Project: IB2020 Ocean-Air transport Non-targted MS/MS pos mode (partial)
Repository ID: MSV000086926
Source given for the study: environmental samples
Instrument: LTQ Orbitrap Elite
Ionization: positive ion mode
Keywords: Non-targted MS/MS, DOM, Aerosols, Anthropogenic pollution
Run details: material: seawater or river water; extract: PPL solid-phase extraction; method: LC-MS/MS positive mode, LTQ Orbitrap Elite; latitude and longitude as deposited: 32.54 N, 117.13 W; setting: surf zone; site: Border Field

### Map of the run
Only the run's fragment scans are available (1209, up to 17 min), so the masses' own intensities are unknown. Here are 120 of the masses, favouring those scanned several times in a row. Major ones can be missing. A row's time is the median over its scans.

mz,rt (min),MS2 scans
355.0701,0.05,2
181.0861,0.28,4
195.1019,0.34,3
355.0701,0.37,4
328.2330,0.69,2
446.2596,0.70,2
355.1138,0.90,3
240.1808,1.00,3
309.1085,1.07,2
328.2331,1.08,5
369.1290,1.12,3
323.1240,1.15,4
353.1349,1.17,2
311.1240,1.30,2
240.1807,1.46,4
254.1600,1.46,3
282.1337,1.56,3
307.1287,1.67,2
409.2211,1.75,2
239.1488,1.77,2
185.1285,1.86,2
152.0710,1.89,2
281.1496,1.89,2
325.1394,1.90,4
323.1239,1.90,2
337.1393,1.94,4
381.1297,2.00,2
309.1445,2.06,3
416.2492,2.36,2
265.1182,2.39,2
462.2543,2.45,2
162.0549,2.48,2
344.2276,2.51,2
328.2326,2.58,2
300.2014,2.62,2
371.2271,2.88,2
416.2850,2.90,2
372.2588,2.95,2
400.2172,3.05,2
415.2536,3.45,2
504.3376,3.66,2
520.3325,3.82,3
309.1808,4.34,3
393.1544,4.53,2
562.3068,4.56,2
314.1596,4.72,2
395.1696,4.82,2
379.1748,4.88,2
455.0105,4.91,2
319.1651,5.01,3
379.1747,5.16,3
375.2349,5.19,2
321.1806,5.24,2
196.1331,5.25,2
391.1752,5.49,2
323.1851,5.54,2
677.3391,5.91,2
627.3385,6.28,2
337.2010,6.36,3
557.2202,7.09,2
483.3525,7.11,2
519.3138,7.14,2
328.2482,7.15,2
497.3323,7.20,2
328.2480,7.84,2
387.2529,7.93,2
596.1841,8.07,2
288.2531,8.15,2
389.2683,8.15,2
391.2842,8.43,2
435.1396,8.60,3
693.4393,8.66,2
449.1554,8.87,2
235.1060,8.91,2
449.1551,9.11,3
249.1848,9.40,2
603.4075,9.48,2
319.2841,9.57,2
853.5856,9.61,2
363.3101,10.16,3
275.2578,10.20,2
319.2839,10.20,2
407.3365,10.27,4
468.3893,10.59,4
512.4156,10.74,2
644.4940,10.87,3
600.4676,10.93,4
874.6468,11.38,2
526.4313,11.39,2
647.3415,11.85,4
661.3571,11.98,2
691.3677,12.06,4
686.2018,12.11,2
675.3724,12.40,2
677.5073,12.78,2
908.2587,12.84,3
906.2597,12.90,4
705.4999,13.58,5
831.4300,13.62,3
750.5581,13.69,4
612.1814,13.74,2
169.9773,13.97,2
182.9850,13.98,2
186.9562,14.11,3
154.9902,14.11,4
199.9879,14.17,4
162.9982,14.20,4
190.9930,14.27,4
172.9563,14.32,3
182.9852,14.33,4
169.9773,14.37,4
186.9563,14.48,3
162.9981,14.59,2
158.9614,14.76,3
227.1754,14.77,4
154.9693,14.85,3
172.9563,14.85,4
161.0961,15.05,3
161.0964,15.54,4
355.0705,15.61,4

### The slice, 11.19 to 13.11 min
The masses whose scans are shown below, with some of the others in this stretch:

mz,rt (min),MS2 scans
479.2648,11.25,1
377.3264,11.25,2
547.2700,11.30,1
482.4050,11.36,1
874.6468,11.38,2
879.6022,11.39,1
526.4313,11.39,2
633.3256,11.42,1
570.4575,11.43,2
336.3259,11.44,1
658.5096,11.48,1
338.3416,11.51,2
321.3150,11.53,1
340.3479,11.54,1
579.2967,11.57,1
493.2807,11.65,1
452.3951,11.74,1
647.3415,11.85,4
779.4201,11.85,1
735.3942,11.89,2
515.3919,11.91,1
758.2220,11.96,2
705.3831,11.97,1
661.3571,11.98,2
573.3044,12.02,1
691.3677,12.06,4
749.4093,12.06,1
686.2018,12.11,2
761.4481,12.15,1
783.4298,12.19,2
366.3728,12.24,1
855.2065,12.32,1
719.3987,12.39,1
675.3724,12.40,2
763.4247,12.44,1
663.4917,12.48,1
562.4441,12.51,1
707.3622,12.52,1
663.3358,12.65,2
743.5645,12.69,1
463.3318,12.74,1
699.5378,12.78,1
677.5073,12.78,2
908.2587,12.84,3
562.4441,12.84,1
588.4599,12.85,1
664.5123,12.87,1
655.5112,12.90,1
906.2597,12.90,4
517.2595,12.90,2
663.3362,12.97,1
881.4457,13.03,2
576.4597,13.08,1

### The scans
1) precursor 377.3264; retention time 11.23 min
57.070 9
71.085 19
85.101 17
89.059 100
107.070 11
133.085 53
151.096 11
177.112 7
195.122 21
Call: [M+H]+ of C21H44O5; a weak lead is 2-[2-[2-(2-tridecoxyethoxy)ethoxy]ethoxy]ethanol, CCCCCCCCCCCCCOCCOCCOCCOCCO or something close to it. Likely class: Organooxygen compounds.
Peak formulas, by exact mass: 195.122 = C8H19O5+ (C13H26 lost); 151.096 = C6H15O4+; 107.070 = C4H11O3+; 85.101 = C6H13+; 71.085 = C5H11+; 57.070 = C4H9+

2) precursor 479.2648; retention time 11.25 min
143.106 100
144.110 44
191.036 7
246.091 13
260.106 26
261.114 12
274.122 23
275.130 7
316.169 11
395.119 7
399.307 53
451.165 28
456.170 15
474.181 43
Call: Neutral losses: SO3 to 399.307. Small ions: 143.106 C8H15O2+.

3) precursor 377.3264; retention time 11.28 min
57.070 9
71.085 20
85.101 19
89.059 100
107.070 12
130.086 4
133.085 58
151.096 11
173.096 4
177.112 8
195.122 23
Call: [M+H]+ of C21H44O5; a weak lead is 2-[2-[2-(2-tridecoxyethoxy)ethoxy]ethoxy]ethanol, CCCCCCCCCCCCCOCCOCCOCCOCCO or something close to it. Likely class: Organooxygen compounds.
Peak formulas, by exact mass: 195.122 = C8H19O5+ (C13H26 lost); 151.096 = C6H15O4+; 107.070 = C4H11O3+; 85.101 = C6H13+; 71.085 = C5H11+; 57.070 = C4H9+

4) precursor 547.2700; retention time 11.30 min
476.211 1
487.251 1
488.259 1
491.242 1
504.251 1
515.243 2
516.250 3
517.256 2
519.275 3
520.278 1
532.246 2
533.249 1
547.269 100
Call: Tentative composition C34H35N4O3+.
Peak formulas, by exact mass: 547.269 = C34H35N4O3+ precursor; 532.246 = C33H32N4O3+•; 519.275 = C33H35N4O2+ (CO lost); 516.250 = C33H32N4O2+•; 515.243 = C33H31N4O2+ (CH4O lost); 491.242 = C31H31N4O2+ (C3H4O lost); 476.211 = C34H26N3+
Structure candidates for C34H34N4O3 [M+H]+, most likely first: C=CC1=C(C)C2=NC1=CC1=NC(=CC3=C(C)C4=C(O)C5(OC)C(=O)CCC6C(=C5C4=N3)NC(=C2)C6C)C(CC)=C1C: 0.45; other: 0.55

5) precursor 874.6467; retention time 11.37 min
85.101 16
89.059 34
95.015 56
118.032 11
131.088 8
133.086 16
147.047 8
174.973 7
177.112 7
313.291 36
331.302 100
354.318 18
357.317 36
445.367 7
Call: Tentative composition C44H92NO15+. This ion alone may not settle the call.

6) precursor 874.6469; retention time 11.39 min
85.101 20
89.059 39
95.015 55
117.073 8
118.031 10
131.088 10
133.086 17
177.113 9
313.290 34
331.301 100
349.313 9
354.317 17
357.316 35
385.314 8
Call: Tentative composition C44H92NO15+. This ion alone may not settle the call.

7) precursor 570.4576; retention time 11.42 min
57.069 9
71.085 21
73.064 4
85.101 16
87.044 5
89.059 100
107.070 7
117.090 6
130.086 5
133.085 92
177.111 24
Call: [M+NH4]+ of C29H60O9; a weak lead is CCCCCCCCCCCCCOCCOCCOCCOCCOCCOCCOCCOCCO or something close to it. Likely class: Organooxygen compounds.
Peak formulas, by exact mass: 177.111 = C8H17O4+; 133.085 = C6H13O3+; 117.090 = C6H13O2+; 107.070 = C4H11O3+; 89.059 = C4H9O2+; 87.044 = C4H7O2+; 85.101 = C6H13+; 73.064 = C4H9O+; 71.085 = C5H11+; 57.069 = C4H9+
Structure candidates for C29H60O9 [M+NH4]+, most likely first: CCCCCCCCCCCCCOCCOCCOCCOCCOCCOCCOCCOCCO: 0.27; CC(C)CCCCCCCCCCOCCOCCOCCOCCOCCOCCOCCOCCO: 0.10; other: 0.63

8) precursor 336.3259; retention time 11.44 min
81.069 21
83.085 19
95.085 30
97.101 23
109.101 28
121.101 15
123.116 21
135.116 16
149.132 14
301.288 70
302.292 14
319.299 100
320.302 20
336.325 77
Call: Tentatively the lipid FA 22:2 amide (C22H41NO, [M+H]+).
Peak formulas, by exact mass: 336.325 = C22H42NO+ precursor; 319.299 = C22H39O+ (NH3 lost); 301.288 = C22H37+ (H2O + NH3 lost); 149.132 = C11H17+ (C11H25NO lost); 135.116 = C10H15+; 123.116 = C9H15+; 121.101 = C9H13+; 109.101 = C8H13+; 97.101 = C7H13+; 95.085 = C7H11+; 83.085 = C6H11+; 81.069 = C6H9+

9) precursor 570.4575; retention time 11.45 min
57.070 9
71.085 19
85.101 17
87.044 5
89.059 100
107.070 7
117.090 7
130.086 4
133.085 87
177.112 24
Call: [M+NH4]+ of C29H60O9; a weak lead is CCCCCCCCCCCCCOCCOCCOCCOCCOCCOCCOCCOCCO or something close to it. Likely class: Organooxygen compounds.
Peak formulas, by exact mass: 177.112 = C8H17O4+; 133.085 = C6H13O3+; 117.090 = C6H13O2+; 107.070 = C4H11O3+; 89.059 = C4H9O2+; 87.044 = C4H7O2+; 85.101 = C6H13+; 71.085 = C5H11+; 57.070 = C4H9+
Structure candidates for C29H60O9 [M+NH4]+, most likely first: CCCCCCCCCCCCCOCCOCCOCCOCCOCCOCCOCCOCCO: 0.27; CC(C)CCCCCCCCCCOCCOCCOCCOCCOCCOCCOCCOCCO: 0.10; other: 0.63

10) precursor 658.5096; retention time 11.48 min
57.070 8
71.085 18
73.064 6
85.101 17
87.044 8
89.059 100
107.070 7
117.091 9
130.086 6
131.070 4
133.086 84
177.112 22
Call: [M+NH4]+ of C33H68O11; a weak lead is C13-Alcohol-10-ethoxylate, CCCCCCCCCCCCCOCCOCCOCCOCCOCCOCCOCCOCCOCCOCCO or something close to it. Likely class: Organooxygen compounds.
Peak formulas, by exact mass: 177.112 = C8H17O4+; 133.086 = C6H13O3+; 131.070 = C6H11O3+; 117.091 = C6H13O2+; 107.070 = C4H11O3+; 89.059 = C4H9O2+; 87.044 = C4H7O2+; 85.101 = C6H13+; 73.064 = C4H9O+; 71.085 = C5H11+; 57.070 = C4H9+
Structure candidates for C33H68O11 [M+NH4]+, most likely first: C13-Alcohol-10-ethoxylate, CCCCCCCCCCCCCOCCOCCOCCOCCOCCOCCOCCOCCOCCOCCO: 0.21; CC(C)CCCCCCCCCCOCCOCCOCCOCCOCCOCCOCCOCCOCCOCCO: 0.04; other: 0.75

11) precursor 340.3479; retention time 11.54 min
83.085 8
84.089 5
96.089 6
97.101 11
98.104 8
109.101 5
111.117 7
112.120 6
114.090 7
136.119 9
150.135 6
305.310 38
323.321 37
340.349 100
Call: Neutral losses: NH3 to 323.321, H2O + NH3 to 305.310. Small ions: 114.090 C6H12NO+, 111.117 C8H15+, 109.101 C8H13+, 97.101 C7H13+, 83.085 C6H11+.

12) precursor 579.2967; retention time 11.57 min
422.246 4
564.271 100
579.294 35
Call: Likely formula C35H38N4O4 ([M+H]+, ion C35H39N4O4+).
Peak formulas, by exact mass: 579.294 = C35H39N4O4+ precursor; 564.271 = C34H36N4O4+•; 422.246 = C30H32NO+ (C5H7N3O3 lost)
Structure candidates for C35H38N4O4 [M+H]+, most likely first: CCC1=C(C)C2=NC1=CC1=C(C)C3=C(O)CC(=C4NC(=C(C)C5=NC(=C2)C(C(C)=O)=C5C)C(C)C4CCC(=O)OC)C3=N1: 0.14; CCC(O)=C1C2=NC(=C1C)C=C1NC(=C3CC(=O)C4=C(C)C(=CC5=NC(=C2)C(C)=C5CC)N=C34)C(CCC(=O)OC)C1C: 0.09; other: 0.77

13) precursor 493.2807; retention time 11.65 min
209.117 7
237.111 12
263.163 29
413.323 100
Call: Likely formula C22H46O8S ([M+Na]+, ion C22H46NaO8S+).
Peak formulas, by exact mass: 413.323 = C22H46NaO5+ (SO3 lost); 263.163 = C16H23O3+; 237.111 = C13H17O4+; 209.117 = C12H17O3+

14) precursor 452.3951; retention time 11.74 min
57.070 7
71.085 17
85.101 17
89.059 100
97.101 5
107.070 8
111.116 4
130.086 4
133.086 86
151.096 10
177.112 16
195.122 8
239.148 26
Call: Likely CCCCCCCCCCCCCCOCCOCCOCCOCCOCCO or a close isomer (C24H50O6, [M+NH4]+). Likely class: Organooxygen compounds.
Peak formulas, by exact mass: 239.148 = C10H23O6+; 195.122 = C8H19O5+; 151.096 = C6H15O4+; 111.116 = C8H15+; 107.070 = C4H11O3+; 97.101 = C7H13+; 85.101 = C6H13+; 71.085 = C5H11+; 57.070 = C4H9+

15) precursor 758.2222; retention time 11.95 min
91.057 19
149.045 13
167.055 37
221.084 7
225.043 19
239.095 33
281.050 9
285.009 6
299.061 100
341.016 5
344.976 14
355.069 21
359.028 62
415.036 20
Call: Likely siloxane background ion.

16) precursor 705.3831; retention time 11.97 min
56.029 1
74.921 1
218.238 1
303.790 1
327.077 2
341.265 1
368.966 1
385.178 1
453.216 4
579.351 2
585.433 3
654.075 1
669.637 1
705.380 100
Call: Tentative composition C36H58NaO12+. This scan alone may not settle the call.

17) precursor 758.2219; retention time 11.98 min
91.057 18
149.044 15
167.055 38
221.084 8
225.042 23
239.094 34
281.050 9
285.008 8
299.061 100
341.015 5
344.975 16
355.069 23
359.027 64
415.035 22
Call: Likely siloxane background ion.

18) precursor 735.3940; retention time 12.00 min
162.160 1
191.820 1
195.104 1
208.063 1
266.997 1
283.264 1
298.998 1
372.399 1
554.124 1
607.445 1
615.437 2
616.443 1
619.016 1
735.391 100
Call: Small ions: 162.160 C7H20N3O+.

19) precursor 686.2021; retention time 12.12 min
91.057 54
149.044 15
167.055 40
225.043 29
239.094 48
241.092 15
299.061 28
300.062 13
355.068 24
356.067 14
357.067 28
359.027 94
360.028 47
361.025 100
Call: Small ions: 149.044 C5H9O5+.

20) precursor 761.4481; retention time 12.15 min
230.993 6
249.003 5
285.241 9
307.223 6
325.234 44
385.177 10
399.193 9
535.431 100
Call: Tentatively the lipid SQDG 28:0 (C37H70O12S, [M+Na]+).
Peak formulas, by exact mass: 535.431 = C31H60NaO5+; 325.234 = C17H34NaO4+; 307.223 = C17H32NaO3+; 285.241 = C17H33O3+; 230.993 = C6H8NaO6S+

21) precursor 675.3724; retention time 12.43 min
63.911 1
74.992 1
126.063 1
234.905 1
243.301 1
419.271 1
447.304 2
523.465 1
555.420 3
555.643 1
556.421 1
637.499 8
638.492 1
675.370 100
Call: Unknown.

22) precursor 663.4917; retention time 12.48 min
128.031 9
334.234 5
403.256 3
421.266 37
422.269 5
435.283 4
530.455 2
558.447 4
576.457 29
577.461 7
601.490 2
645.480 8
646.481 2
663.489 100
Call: [M+Na]+ of C36H68N2O7; a weak lead is Topostin D (D640), CCCCCCCCCCCCCC(CC(=O)NCC(=O)NC(CO)C(=O)O)OC(=O)CCCCCCCCCCCC(C)C or something close to it. Likely class: Carboxylic acids and derivatives.
Peak formulas, by exact mass: 663.489 = C36H68N2NaO7+ precursor; 645.480 = C36H66N2NaO6+ (H2O lost); 601.490 = C35H66N2NaO4+ (CH2O3 lost); 576.457 = C33H63NNaO5+ (C3H5NO2 lost); 558.447 = C33H61NNaO4+ (C3H7NO3 lost); 530.455 = C34H60NO3+; 421.266 = C21H38N2NaO5+; 403.256 = C21H36N2NaO4+; 334.234 = C18H33NNaO3+; 128.031 = C3H7NNaO3+

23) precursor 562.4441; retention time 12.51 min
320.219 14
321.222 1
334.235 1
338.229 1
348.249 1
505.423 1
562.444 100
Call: Likely formula C32H61NO5 ([M+Na]+, ion C32H61NNaO5+). Likely class: Carboxylic acids and derivatives.
Peak formulas, by exact mass: 562.444 = C32H61NNaO5+ precursor; 505.423 = C32H57O4+; 338.229 = C17H33NNaO4+; 320.219 = C17H31NNaO3+

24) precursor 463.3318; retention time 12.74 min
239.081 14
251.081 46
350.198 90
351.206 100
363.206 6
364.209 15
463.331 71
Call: [M+H]+ of C30H42N2O2; a weak lead is 1,4-bis(octylamino)anthracene-9,10-dione, CCCCCCCCNc1ccc(NCCCCCCCC)c2c1C(=O)c1ccccc1C2=O or something close to it. Likely class: Anthracenes.
Peak formulas, by exact mass: 463.331 = C30H43N2O2+ precursor; 363.206 = C23H27N2O2+ (C7H16 lost); 351.206 = C22H27N2O2+ (C8H16 lost); 350.198 = C22H26N2O2+•; 251.081 = C15H11N2O2+; 239.081 = C14H11N2O2+
Structure candidates for C30H42N2O2 [M+H]+, most likely first: 1,4-bis(octylamino)anthracene-9,10-dione, CCCCCCCCNc1ccc(NCCCCCCCC)c2c1C(=O)c1ccccc1C2=O: 0.26; 1,4-bis(2-ethylhexylamino)anthracene-9,10-dione, CCCCC(CC)CNc1ccc(NCC(CC)CCCC)c2c1C(=O)c1ccccc1C2=O: 0.26; other: 0.48

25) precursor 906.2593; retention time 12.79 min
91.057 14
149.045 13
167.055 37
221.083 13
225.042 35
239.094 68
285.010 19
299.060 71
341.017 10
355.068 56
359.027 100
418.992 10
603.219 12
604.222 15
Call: Likely siloxane background ion.

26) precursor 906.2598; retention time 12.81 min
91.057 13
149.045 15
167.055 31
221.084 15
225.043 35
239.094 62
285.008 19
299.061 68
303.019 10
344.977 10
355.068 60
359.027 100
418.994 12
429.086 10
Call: Likely siloxane background ion.

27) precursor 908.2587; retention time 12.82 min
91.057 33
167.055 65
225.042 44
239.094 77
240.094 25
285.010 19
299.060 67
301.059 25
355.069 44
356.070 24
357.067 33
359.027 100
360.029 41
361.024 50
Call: Likely siloxane background ion.

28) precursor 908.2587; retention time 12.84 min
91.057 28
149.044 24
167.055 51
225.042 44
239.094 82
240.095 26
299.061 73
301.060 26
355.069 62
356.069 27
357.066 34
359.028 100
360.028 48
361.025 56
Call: Likely siloxane background ion.

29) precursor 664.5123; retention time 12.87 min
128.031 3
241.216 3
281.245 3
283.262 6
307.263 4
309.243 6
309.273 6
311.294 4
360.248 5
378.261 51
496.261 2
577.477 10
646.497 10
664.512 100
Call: Likely formula C37H71NO7 ([M+Na]+, ion C37H71NNaO7+). Likely class: Carboxylic acids and derivatives. This scan alone may not settle the call.
Peak formulas, by exact mass: 664.512 = C37H71NNaO7+ precursor; 646.497 = C37H69NNaO6+ (H2O lost); 577.477 = C34H66NaO5+ (C3H5NO2 lost); 378.261 = C20H37NNaO4+; 360.248 = C20H35NNaO3+; 311.294 = C20H39O2+; 307.263 = C20H35O2+; 283.262 = C18H35O2+; 281.245 = C16H34NaO2+; 241.216 = C15H29O2+; 128.031 = C3H7NNaO3+
Structure candidates for C37H71NO7 [M+Na]+, most likely first: CC(C)CCCCCCCCCCCC(O)CC(=O)OC(CCCCCCCCCCCC(C)C)CC(=O)NC(CO)C(=O)O (in silico): 0.13; other: 0.87

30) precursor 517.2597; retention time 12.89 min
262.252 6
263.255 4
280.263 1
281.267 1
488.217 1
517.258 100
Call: Tentative composition C33H33N4O2+. This scan alone may not settle the call.

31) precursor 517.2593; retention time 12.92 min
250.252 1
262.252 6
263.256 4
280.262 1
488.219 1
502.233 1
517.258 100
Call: Tentative composition C33H33N4O2+. This scan alone may not settle the call.

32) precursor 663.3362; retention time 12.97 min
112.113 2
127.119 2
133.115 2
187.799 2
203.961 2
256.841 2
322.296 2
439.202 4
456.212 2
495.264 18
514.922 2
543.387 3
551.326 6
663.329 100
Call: Tentative composition C31H47N6O10+. The call may need more than this one scan.
Peak formulas, by exact mass: 663.329 = C31H47N6O10+ precursor; 495.264 = C20H39N4O10+ (C11H8N2 lost); 456.212 = C24H30N3O6+; 322.296 = C18H36N5+
Structure candidates for C31H46N6O10 [M+H]+, most likely first: CC(NC(=O)C1CCCN1C(=O)C(NC(=O)C(Cc1ccccc1)NC(=O)C(N)CCC(=O)O)C(C)O)C(=O)NC(C(=O)O)C(C)C (in silico): 0.10; other: 0.90

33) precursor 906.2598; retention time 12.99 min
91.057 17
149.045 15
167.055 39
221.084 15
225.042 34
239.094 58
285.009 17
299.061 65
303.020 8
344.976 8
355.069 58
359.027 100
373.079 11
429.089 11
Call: Likely siloxane background ion.

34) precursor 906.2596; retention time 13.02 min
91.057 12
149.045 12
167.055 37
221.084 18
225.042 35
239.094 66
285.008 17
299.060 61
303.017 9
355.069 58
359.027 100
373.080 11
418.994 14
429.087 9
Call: Likely siloxane background ion.

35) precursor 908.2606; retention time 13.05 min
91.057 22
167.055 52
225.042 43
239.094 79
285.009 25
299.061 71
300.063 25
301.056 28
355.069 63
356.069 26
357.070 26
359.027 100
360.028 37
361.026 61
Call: Likely siloxane background ion.

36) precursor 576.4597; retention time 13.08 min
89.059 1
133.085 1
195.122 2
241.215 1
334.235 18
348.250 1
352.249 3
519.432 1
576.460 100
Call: [M+Na]+ of C33H63NO5; a weak lead is NAGly 15:0/16:0, CCCCCCCCCCCCCCC(=O)OC(CCCCCCCC)CCCCCCC(=O)NCC(=O)O or something close to it. Likely class: Carboxylic acids and derivatives.
Peak formulas, by exact mass: 576.460 = C33H63NNaO5+ precursor; 348.250 = C19H35NNaO3+; 334.235 = C18H33NNaO3+; 241.215 = C15H29O2+; 195.122 = C8H19O5+

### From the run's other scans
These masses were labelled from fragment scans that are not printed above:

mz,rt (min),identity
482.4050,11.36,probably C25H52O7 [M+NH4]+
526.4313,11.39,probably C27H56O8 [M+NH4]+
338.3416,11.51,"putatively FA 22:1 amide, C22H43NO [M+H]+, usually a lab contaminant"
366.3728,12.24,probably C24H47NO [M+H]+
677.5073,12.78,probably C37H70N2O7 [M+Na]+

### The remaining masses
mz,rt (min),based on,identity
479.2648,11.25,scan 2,no label
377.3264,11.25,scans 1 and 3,"tentatively 2-[2-[2-(2-tridecoxyethoxy)ethoxy]ethoxy]ethanol or an isomer, C21H44O5 [M+H]+, usually a lab contaminant"
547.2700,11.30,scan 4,tentatively C34H35N4O3+
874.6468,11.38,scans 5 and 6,tentatively C44H92NO15+
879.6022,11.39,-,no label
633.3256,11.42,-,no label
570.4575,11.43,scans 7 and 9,"tentatively CCCCCCCCCCCCCOCCOCCOCCOCCOCCOCCOCCOCCO or an isomer, C29H60O9 [M+NH4]+, usually a lab contaminant"
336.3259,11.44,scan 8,"tentatively FA 22:2 amide, C22H41NO [M+H]+, usually a lab contaminant"
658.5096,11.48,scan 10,"tentatively C13-Alcohol-10-ethoxylate or an isomer, C33H68O11 [M+NH4]+, usually a lab contaminant"
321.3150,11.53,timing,"probably [M+H-NH3]+ of the molecule that gives 338.3416 (putatively FA 22:1 amide), usually a lab contaminant"
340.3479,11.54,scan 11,no label
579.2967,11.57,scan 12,probably C35H38N4O4 [M+H]+
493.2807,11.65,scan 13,probably C22H46O8S [M+Na]+
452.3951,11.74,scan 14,"likely CCCCCCCCCCCCCCOCCOCCOCCOCCOCCO or an isomer, C24H50O6 [M+NH4]+, usually a lab contaminant"
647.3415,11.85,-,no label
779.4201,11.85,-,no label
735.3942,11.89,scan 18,no label
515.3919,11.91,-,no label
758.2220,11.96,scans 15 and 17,probably a siloxane background ion
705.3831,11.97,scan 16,tentatively C36H58NaO12+
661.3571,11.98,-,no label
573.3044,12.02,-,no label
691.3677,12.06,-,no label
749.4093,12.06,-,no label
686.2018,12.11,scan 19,no label
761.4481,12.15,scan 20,"tentatively SQDG 28:0, C37H70O12S [M+Na]+"
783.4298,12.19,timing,probably [M+2Na-H]+ of the molecule that gives 761.4481 (tentatively SQDG 28:0)
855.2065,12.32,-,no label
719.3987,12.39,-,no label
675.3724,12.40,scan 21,no label
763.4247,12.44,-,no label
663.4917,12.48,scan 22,"tentatively Topostin D (D640) or an isomer, C36H68N2O7 [M+Na]+"
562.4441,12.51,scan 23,probably C32H61NO5 [M+Na]+
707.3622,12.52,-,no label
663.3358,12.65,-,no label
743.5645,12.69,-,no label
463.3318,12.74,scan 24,"tentatively 1,4-bis(octylamino)anthracene-9,10-dione or an isomer, C30H42N2O2 [M+H]+, usually a lab contaminant"
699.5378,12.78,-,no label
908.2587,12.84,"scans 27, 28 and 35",probably a siloxane background ion
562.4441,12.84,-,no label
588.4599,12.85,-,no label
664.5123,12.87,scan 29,probably C37H71NO7 [M+Na]+
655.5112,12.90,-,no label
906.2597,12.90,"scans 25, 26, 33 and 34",probably a siloxane background ion
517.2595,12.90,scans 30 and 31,tentatively C33H33N4O2+
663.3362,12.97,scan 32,tentatively C31H47N6O10+
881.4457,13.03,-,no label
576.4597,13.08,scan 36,"tentatively NAGly 15:0/16:0 or an isomer, C33H63NO5 [M+Na]+"

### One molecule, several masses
- At 11.51 min, 2 masses probably come from one molecule, putatively FA 22:1 amide (C22H43NO), usually a lab contaminant: 338.3416 [M+H]+ and 321.3150 [M+H-NH3]+.
- At 12.15 min, 2 masses probably come from one molecule, tentatively SQDG 28:0 (C37H70O12S): 761.4481 [M+Na]+ and 783.4298 [M+2Na-H]+.